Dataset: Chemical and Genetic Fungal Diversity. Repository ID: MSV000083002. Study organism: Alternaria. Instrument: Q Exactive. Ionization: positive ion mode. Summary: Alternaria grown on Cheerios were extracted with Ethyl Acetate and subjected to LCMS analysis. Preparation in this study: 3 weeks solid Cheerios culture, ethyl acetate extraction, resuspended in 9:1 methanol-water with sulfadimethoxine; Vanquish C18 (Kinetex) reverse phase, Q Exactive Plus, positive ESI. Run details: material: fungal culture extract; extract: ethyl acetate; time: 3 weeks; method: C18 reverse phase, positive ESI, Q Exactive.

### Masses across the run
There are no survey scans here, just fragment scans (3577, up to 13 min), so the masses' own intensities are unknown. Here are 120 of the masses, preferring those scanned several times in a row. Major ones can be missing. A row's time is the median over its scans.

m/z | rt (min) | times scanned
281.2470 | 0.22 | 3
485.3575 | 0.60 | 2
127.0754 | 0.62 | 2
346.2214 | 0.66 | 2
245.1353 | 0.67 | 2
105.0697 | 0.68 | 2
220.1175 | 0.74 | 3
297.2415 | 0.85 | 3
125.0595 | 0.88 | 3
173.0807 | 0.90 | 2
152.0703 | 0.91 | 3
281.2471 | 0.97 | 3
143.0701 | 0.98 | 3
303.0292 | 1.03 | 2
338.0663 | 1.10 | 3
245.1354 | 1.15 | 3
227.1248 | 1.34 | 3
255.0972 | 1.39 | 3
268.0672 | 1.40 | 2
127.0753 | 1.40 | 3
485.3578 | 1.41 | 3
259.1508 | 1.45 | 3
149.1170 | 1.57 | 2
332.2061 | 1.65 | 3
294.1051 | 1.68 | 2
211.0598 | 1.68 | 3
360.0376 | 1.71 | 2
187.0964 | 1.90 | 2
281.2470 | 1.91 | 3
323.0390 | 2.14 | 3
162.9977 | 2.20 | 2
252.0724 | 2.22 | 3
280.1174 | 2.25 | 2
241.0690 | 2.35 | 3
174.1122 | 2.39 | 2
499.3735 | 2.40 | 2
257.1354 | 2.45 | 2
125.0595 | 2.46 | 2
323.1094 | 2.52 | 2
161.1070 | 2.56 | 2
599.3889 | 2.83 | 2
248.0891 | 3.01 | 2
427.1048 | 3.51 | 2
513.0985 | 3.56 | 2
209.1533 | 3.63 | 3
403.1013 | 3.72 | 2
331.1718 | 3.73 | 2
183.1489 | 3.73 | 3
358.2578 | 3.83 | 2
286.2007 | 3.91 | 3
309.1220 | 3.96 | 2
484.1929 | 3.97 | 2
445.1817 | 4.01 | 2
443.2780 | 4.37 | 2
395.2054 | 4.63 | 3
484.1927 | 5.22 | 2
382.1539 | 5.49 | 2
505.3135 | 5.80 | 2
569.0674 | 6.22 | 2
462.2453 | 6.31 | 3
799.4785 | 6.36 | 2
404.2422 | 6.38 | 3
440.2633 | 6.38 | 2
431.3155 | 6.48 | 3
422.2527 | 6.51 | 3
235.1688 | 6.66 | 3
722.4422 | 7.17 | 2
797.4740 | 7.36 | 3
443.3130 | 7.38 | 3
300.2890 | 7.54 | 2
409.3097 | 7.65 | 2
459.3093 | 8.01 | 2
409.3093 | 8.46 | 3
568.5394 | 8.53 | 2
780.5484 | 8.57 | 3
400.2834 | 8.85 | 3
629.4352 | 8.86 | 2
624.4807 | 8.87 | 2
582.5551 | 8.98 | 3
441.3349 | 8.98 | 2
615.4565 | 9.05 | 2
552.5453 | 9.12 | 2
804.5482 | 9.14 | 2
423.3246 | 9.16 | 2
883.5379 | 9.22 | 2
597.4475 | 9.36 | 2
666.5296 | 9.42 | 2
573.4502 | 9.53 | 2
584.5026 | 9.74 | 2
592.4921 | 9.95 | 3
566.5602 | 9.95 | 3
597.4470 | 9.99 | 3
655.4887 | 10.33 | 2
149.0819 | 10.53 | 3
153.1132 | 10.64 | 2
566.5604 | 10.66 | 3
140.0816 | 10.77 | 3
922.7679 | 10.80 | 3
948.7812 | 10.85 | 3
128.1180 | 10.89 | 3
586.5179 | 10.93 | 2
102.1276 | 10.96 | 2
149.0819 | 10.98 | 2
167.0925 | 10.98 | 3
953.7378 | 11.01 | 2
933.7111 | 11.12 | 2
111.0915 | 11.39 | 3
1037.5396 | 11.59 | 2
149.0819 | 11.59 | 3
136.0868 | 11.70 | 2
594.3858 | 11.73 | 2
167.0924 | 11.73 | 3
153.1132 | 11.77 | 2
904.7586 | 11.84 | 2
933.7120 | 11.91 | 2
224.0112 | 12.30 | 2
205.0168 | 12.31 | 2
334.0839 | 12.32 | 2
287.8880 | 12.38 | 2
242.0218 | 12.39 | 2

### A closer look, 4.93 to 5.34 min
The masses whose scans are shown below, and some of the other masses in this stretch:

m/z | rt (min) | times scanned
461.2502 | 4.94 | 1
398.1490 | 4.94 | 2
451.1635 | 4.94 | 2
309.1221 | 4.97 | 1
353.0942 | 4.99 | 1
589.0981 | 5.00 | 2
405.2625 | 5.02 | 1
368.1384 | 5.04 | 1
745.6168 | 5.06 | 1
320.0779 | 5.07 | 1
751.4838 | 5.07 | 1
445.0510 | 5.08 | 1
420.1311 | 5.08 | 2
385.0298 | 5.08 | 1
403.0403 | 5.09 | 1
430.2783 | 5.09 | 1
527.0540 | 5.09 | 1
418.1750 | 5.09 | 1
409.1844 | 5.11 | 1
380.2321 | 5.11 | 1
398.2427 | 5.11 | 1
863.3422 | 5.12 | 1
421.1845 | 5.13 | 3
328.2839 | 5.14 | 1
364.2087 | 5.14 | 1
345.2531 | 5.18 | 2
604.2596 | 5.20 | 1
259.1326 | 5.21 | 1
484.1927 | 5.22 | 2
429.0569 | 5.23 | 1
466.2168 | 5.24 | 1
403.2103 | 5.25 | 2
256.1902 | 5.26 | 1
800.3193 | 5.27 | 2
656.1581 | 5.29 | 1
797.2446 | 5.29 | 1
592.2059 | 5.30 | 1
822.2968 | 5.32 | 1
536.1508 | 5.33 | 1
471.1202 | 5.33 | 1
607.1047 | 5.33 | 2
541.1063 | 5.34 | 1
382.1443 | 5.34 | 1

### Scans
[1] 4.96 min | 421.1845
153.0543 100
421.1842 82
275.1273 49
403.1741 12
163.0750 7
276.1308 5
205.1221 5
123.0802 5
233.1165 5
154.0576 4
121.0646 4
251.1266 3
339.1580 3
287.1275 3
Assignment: Ion C22H29O8+, likely [M+H]+ of C22H28O8; structure open.
Possible structures for C22H28O8 [M+H]+ (probability): Emerone A, Cc1oc(=O)c2c(c1C)OC1(C)C(O)C(=O)C3(O)C(C)(C)C(=O)CC3(O)C(C)C1C2: 0.13; Aspertetranone C, Cc1oc(=O)c2c(c1C)OC1(C)C(C2)C(C)C2(O)CC(=O)C(C)(C)C(=O)C2(O)C1O: 0.09; none of these: 0.78
Peak assignments: m/z 421.1842 C22H29O8+ precursor; m/z 403.1741 C22H27O7+; m/z 275.1273 C16H19O4+; m/z 233.1165 C14H17O3+; m/z 205.1221 C13H17O2+; m/z 163.0750 C10H11O2+; m/z 153.0543 C8H9O3+; m/z 123.0802 C8H11O+; m/z 121.0646 C8H9O+

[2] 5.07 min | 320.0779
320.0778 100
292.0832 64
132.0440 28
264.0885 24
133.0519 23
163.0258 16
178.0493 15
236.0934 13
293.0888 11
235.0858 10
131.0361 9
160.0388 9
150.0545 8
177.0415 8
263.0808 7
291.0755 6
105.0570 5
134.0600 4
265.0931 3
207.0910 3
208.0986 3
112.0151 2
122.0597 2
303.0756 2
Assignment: Mass differences fit CO to 292.0832. Tentative formulas, best first: C15H15ClN3O3+ 0.11.

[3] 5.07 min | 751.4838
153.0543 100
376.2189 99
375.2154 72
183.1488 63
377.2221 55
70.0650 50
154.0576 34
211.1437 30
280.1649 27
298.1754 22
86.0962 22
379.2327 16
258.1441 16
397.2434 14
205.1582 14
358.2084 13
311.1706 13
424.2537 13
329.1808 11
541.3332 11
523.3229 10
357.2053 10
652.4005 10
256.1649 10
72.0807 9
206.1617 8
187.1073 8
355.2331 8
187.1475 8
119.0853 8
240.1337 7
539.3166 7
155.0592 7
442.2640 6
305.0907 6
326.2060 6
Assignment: By mass alone: 153.0543 C8H9O3+, 119.0853 C9H11+, 86.0962 C5H12N+, 72.0807 C4H10N+, 70.0650 C4H8N+. Often a marker: 86.0962 (leucine or isoleucine immonium), 70.0650 (proline immonium); isomers are possible.

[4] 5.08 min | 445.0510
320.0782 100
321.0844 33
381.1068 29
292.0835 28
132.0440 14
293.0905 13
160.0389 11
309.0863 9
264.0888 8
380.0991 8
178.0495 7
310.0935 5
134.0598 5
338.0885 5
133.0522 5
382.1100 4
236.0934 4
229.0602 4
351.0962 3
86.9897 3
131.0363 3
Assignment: Ion C20H17N2O6S2+, likely [M+H]+ of C20H16N2O6S2; structure open.
Peak assignments: m/z 381.1068 C20H17N2O6+; m/z 320.0782 C18H12N2O4+•; m/z 309.0863 C17H13N2O4+; m/z 293.0905 C17H13N2O3+; m/z 292.0835 C17H12N2O3+•; m/z 178.0495 C9H8NO3+; m/z 160.0389 C9H6NO2+; m/z 134.0598 C8H8NO+; m/z 132.0440 C8H6NO+

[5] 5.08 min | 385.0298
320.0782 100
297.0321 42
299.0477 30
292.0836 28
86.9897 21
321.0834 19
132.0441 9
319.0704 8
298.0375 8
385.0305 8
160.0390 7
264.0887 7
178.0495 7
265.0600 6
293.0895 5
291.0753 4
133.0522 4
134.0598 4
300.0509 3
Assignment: Tentative formulas, best first: C18H13N2O4S2+ 0.11.

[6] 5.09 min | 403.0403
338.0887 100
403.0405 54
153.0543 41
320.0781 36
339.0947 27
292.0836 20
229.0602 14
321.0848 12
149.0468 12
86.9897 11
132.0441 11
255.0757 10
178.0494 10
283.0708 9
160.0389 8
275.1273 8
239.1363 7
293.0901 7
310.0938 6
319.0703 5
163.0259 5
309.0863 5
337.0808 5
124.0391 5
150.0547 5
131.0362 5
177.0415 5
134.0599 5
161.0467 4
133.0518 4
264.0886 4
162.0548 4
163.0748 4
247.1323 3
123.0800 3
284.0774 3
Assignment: By mass alone: 153.0543 C8H9O3+. Tentative formulas, best first: C18H15N2O5S2+ 0.22.

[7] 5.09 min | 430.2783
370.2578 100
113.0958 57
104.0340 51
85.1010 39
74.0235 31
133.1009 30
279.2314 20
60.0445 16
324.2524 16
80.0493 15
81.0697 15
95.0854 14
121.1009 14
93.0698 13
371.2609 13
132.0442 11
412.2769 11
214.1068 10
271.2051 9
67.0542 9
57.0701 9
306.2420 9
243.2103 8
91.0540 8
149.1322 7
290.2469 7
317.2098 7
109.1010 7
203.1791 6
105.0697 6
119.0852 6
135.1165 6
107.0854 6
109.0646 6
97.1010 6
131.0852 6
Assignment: Ion C22H40NO7+, likely [M+H]+ of C22H39NO7; structure open.
Possible structures for C22H39NO7 [M+H]+ (probability): CCCCCCC(=O)CCCCCCC=CC(OC(C)=O)C(O)C(O)C(N)C(=O)O (in silico): 0.11; CCCCCCC(=O)CCCCCCC=CC(O)C(OC(C)=O)C(O)C(N)C(=O)O (in silico): 0.04; none of these: 0.85
Peak assignments: m/z 370.2578 C20H36NO5+; m/z 324.2524 C19H34NO3+; m/z 317.2098 C20H29O3+; m/z 306.2420 C19H32NO2+; m/z 290.2469 C19H32NO+; m/z 279.2314 C18H31O2+; m/z 271.2051 C19H27O+; m/z 214.1068 C10H16NO4+; m/z 203.1791 C15H23+; m/z 149.1322 C11H17+; m/z 135.1165 C10H15+; m/z 133.1009 C10H13+; m/z 132.0442 C8H6NO+; m/z 131.0852 C10H11+; m/z 121.1009 C9H13+; m/z 119.0852 C9H11+; m/z 113.0958 C7H13O+; m/z 109.1010 C8H13+; m/z 109.0646 C7H9O+; m/z 107.0854 C8H11+; m/z 105.0697 C8H9+; m/z 104.0340 C3H6NO3+; m/z 97.1010 C7H13+; m/z 95.0854 C7H11+; m/z 93.0698 C7H9+; m/z 91.0540 C7H7+; m/z 85.1010 C6H13+; m/z 81.0697 C6H9+; m/z 80.0493 C5H6N+; m/z 74.0235 C2H4NO2+; m/z 67.0542 C5H7+; m/z 60.0445 C2H6NO+; m/z 57.0701 C4H9+

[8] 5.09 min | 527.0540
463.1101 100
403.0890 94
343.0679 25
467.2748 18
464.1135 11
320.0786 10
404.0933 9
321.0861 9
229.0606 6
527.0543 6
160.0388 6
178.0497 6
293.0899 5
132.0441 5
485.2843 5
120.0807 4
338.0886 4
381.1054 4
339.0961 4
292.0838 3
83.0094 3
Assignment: [M+Na]+ of C22H20N2O8S2; a weak lead is CC(=O)OC1C=COC=C2CC34SSC5(CC6=COC=CC(OC(C)=O)C6N5C3=O)C(=O)N4C21 or something close to it. Class: Diazinanes.
Peak assignments: m/z 527.0543 C22H20N2NaO8S2+ precursor; m/z 463.1101 C22H20N2NaO8+; m/z 343.0679 C18H12N2NaO4+; m/z 321.0861 C18H13N2O4+; m/z 293.0899 C15H14N2NaO3+; m/z 178.0497 C9H8NO3+; m/z 160.0388 C9H6NO2+; m/z 132.0441 C8H6NO+; m/z 120.0807 C8H10N+

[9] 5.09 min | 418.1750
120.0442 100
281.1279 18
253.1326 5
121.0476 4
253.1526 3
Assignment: Ion C24H24N3O4+, likely [M+H]+ of C24H23N3O4; structure open.
Peak assignments: m/z 281.1279 C17H17N2O2+; m/z 253.1326 C16H17N2O+; m/z 120.0442 C7H6NO+

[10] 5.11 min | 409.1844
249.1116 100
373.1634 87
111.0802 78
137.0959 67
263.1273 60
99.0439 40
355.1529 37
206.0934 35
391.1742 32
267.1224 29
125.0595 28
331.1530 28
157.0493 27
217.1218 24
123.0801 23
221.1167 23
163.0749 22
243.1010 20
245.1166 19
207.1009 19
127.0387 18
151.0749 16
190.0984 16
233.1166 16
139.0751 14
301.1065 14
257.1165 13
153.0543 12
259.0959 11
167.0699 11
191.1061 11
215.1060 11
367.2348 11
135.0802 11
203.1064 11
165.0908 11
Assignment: Ion C21H29O8+, likely [M+H]+ of C21H28O8; structure open.
Peak assignments: m/z 391.1742 C21H27O7+; m/z 373.1634 C21H25O6+; m/z 355.1529 C21H23O5+; m/z 331.1530 C19H23O5+; m/z 267.1224 C14H19O5+; m/z 263.1273 C15H19O4+; m/z 259.0959 C15H15O4+; m/z 257.1165 C16H17O3+; m/z 249.1116 C14H17O4+; m/z 245.1166 C15H17O3+; m/z 243.1010 C15H15O3+; m/z 233.1166 C14H17O3+; m/z 221.1167 C13H17O3+; m/z 217.1218 C14H17O2+; m/z 215.1060 C14H15O2+; m/z 207.1009 C12H15O3+; m/z 206.0934 C12H14O3+•; m/z 203.1064 C13H15O2+; m/z 191.1061 C12H15O2+; m/z 190.0984 C12H14O2+•; m/z 167.0699 C9H11O3+; m/z 165.0908 C10H13O2+; m/z 163.0749 C10H11O2+; m/z 157.0493 C7H9O4+; m/z 153.0543 C8H9O3+; m/z 151.0749 C9H11O2+; m/z 139.0751 C8H11O2+; m/z 137.0959 C9H13O+; m/z 135.0802 C9H11O+; m/z 127.0387 C6H7O3+; m/z 125.0595 C7H9O2+; m/z 123.0801 C8H11O+; m/z 111.0802 C7H11O+; m/z 99.0439 C5H7O2+

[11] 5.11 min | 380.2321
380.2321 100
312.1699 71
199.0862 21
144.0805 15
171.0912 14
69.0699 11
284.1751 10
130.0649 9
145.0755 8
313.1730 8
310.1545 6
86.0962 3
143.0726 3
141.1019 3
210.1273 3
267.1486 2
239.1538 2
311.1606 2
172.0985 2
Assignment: Ion C23H30N3O2+, likely [M+H]+ of C23H29N3O2; structure open.
Peak assignments: m/z 380.2321 C23H30N3O2+ precursor; m/z 312.1699 C18H22N3O2+; m/z 310.1545 C18H20N3O2+; m/z 284.1751 C17H22N3O+; m/z 199.0862 C12H11N2O+; m/z 171.0912 C11H11N2+; m/z 145.0755 C9H9N2+; m/z 144.0805 C10H10N+; m/z 130.0649 C9H8N+; m/z 86.0962 C5H12N+; m/z 69.0699 C5H9+

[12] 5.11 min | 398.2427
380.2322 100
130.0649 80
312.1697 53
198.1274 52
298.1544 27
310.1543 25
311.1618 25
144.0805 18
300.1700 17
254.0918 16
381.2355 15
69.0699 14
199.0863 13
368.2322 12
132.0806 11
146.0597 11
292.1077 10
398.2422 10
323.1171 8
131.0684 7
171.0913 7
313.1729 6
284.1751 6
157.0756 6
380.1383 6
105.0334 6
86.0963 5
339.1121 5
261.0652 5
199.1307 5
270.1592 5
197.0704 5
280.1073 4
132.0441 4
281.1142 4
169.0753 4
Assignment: Ion C23H32N3O3+, likely [M+H]+ of C23H31N3O3; structure open.
Peak assignments: m/z 398.2422 C23H32N3O3+ precursor; m/z 380.2322 C23H30N3O2+; m/z 368.2322 C22H30N3O2+; m/z 312.1697 C18H22N3O2+; m/z 311.1618 C18H21N3O2+•; m/z 310.1543 C18H20N3O2+; m/z 300.1700 C17H22N3O2+; m/z 298.1544 C17H20N3O2+; m/z 284.1751 C17H22N3O+; m/z 270.1592 C16H20N3O+; m/z 254.0918 C14H12N3O2+; m/z 199.0863 C12H11N2O+; m/z 198.1274 C14H16N+; m/z 197.0704 C12H9N2O+; m/z 171.0913 C11H11N2+; m/z 169.0753 C11H9N2+; m/z 157.0756 C10H9N2+; m/z 146.0597 C9H8NO+; m/z 144.0805 C10H10N+; m/z 132.0806 C9H10N+; m/z 132.0441 C8H6NO+; m/z 130.0649 C9H8N+; m/z 105.0334 C7H5O+; m/z 86.0963 C5H12N+; m/z 69.0699 C5H9+

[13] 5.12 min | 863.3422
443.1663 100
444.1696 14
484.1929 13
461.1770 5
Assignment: Ion C44H56NaO16+, likely [2M+Na]+ of C22H28O8; structure open. This ion alone may not settle the call.
Peak assignments: m/z 484.1929 C23H32O11+•; m/z 461.1770 C22H30NaO9+; m/z 443.1663 C22H28NaO8+

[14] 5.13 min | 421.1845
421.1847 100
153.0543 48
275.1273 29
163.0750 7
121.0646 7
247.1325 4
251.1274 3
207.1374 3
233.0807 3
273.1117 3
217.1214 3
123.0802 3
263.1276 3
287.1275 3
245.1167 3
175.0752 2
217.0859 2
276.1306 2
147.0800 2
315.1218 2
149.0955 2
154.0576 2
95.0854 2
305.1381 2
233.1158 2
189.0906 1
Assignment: The ion is C22H29O8+.
Peak assignments: m/z 421.1847 C22H29O8+ precursor; m/z 315.1218 C18H19O5+; m/z 287.1275 C17H19O4+; m/z 275.1273 C16H19O4+; m/z 273.1117 C16H17O4+; m/z 263.1276 C15H19O4+; m/z 251.1274 C14H19O4+; m/z 247.1325 C15H19O3+; m/z 245.1167 C15H17O3+; m/z 233.0807 C13H13O4+; m/z 217.1214 C14H17O2+; m/z 217.0859 C13H13O3+; m/z 207.1374 C13H19O2+; m/z 175.0752 C11H11O2+; m/z 163.0750 C10H11O2+; m/z 153.0543 C8H9O3+; m/z 149.0955 C10H13O+; m/z 147.0800 C10H11O+; m/z 123.0802 C8H11O+; m/z 121.0646 C8H9O+

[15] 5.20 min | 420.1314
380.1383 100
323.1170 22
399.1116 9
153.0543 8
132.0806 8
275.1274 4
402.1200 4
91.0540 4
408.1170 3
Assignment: By mass alone: 153.0543 C8H9O3+, 132.0806 C9H10N+. Tentative formulas, best first: C24H19N3NaO3+ 0.08.

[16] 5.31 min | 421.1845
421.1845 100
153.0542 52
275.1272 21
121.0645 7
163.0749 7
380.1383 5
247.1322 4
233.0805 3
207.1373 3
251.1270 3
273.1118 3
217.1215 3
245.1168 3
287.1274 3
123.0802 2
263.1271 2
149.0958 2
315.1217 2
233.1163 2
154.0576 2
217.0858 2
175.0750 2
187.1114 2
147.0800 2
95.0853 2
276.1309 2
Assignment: Ion C22H29O8+, likely [M+H]+ of C22H28O8; structure open.
Possible structures for C22H28O8 [M+H]+ (probability): Emerone A, Cc1oc(=O)c2c(c1C)OC1(C)C(O)C(=O)C3(O)C(C)(C)C(=O)CC3(O)C(C)C1C2: 0.14; Aspertetranone C, Cc1oc(=O)c2c(c1C)OC1(C)C(C2)C(C)C2(O)CC(=O)C(C)(C)C(=O)C2(O)C1O: 0.09; none of these: 0.77
Peak assignments: m/z 421.1845 C22H29O8+ precursor; m/z 287.1274 C17H19O4+; m/z 275.1272 C16H19O4+; m/z 273.1118 C16H17O4+; m/z 263.1271 C15H19O4+; m/z 251.1270 C14H19O4+; m/z 247.1322 C15H19O3+; m/z 245.1168 C15H17O3+; m/z 233.0805 C13H13O4+; m/z 217.1215 C14H17O2+; m/z 207.1373 C13H19O2+; m/z 163.0749 C10H11O2+; m/z 153.0542 C8H9O3+; m/z 123.0802 C8H11O+; m/z 121.0645 C8H9O+

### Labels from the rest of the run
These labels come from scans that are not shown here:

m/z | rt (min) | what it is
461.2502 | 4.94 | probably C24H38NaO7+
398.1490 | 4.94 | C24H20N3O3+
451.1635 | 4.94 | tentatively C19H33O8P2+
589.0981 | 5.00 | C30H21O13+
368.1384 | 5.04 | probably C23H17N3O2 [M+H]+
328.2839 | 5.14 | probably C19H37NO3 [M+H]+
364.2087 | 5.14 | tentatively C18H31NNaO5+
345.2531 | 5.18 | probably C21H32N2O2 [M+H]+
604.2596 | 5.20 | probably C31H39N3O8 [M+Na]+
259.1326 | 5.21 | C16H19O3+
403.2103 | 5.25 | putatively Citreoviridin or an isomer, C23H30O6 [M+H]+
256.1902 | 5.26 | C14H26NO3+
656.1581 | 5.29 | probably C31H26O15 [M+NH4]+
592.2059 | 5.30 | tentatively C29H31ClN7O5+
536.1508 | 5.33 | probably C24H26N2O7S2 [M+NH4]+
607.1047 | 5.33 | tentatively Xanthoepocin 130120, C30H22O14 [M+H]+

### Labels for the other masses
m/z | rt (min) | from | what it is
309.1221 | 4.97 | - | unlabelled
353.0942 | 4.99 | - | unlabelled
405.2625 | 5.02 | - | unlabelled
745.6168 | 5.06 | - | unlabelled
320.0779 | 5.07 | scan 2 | unlabelled
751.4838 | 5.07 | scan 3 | unlabelled
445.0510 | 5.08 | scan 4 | probably C20H16N2O6S2 [M+H]+
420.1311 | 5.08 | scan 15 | unlabelled
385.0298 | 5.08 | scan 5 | unlabelled
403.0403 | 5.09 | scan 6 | unlabelled
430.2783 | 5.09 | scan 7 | probably C22H39NO7 [M+H]+
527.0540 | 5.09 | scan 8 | tentatively CC(=O)OC1C=COC=C2CC34SSC5(CC6=COC=CC(OC(C)=O)C6N5C3=O)C(=O)N4C21 or an isomer, C22H20N2O8S2 [M+Na]+
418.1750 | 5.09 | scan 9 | probably C24H23N3O4 [M+H]+
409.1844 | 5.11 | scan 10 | probably C21H28O8 [M+H]+
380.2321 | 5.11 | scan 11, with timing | probably [M+H-H2O]+ of the molecule that gives 398.2427 (C23H31N3O3)
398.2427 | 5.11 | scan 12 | probably C23H31N3O3 [M+H]+
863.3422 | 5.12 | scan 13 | probably C22H28O8 [2M+Na]+
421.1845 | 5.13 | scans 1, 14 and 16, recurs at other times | probably C22H28O8 [M+H]+ (perhaps background, or a peak's tail)
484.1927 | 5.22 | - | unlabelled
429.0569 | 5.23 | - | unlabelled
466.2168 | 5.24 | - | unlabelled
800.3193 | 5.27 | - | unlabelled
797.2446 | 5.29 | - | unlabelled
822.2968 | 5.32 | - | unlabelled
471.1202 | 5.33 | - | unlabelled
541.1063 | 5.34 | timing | probably [M+Na]+ of the molecule that gives 536.1508 (C24H26N2O7S2)
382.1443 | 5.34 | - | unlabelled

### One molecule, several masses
- At 5.11 min, 2 masses probably come from one molecule, C23H31N3O3: 398.2427 [M+H]+ and 380.2321 [M+H-H2O]+.
- At 5.33 min, 2 masses probably come from one molecule, C24H26N2O7S2: 536.1508 [M+NH4]+ and 541.1063 [M+Na]+.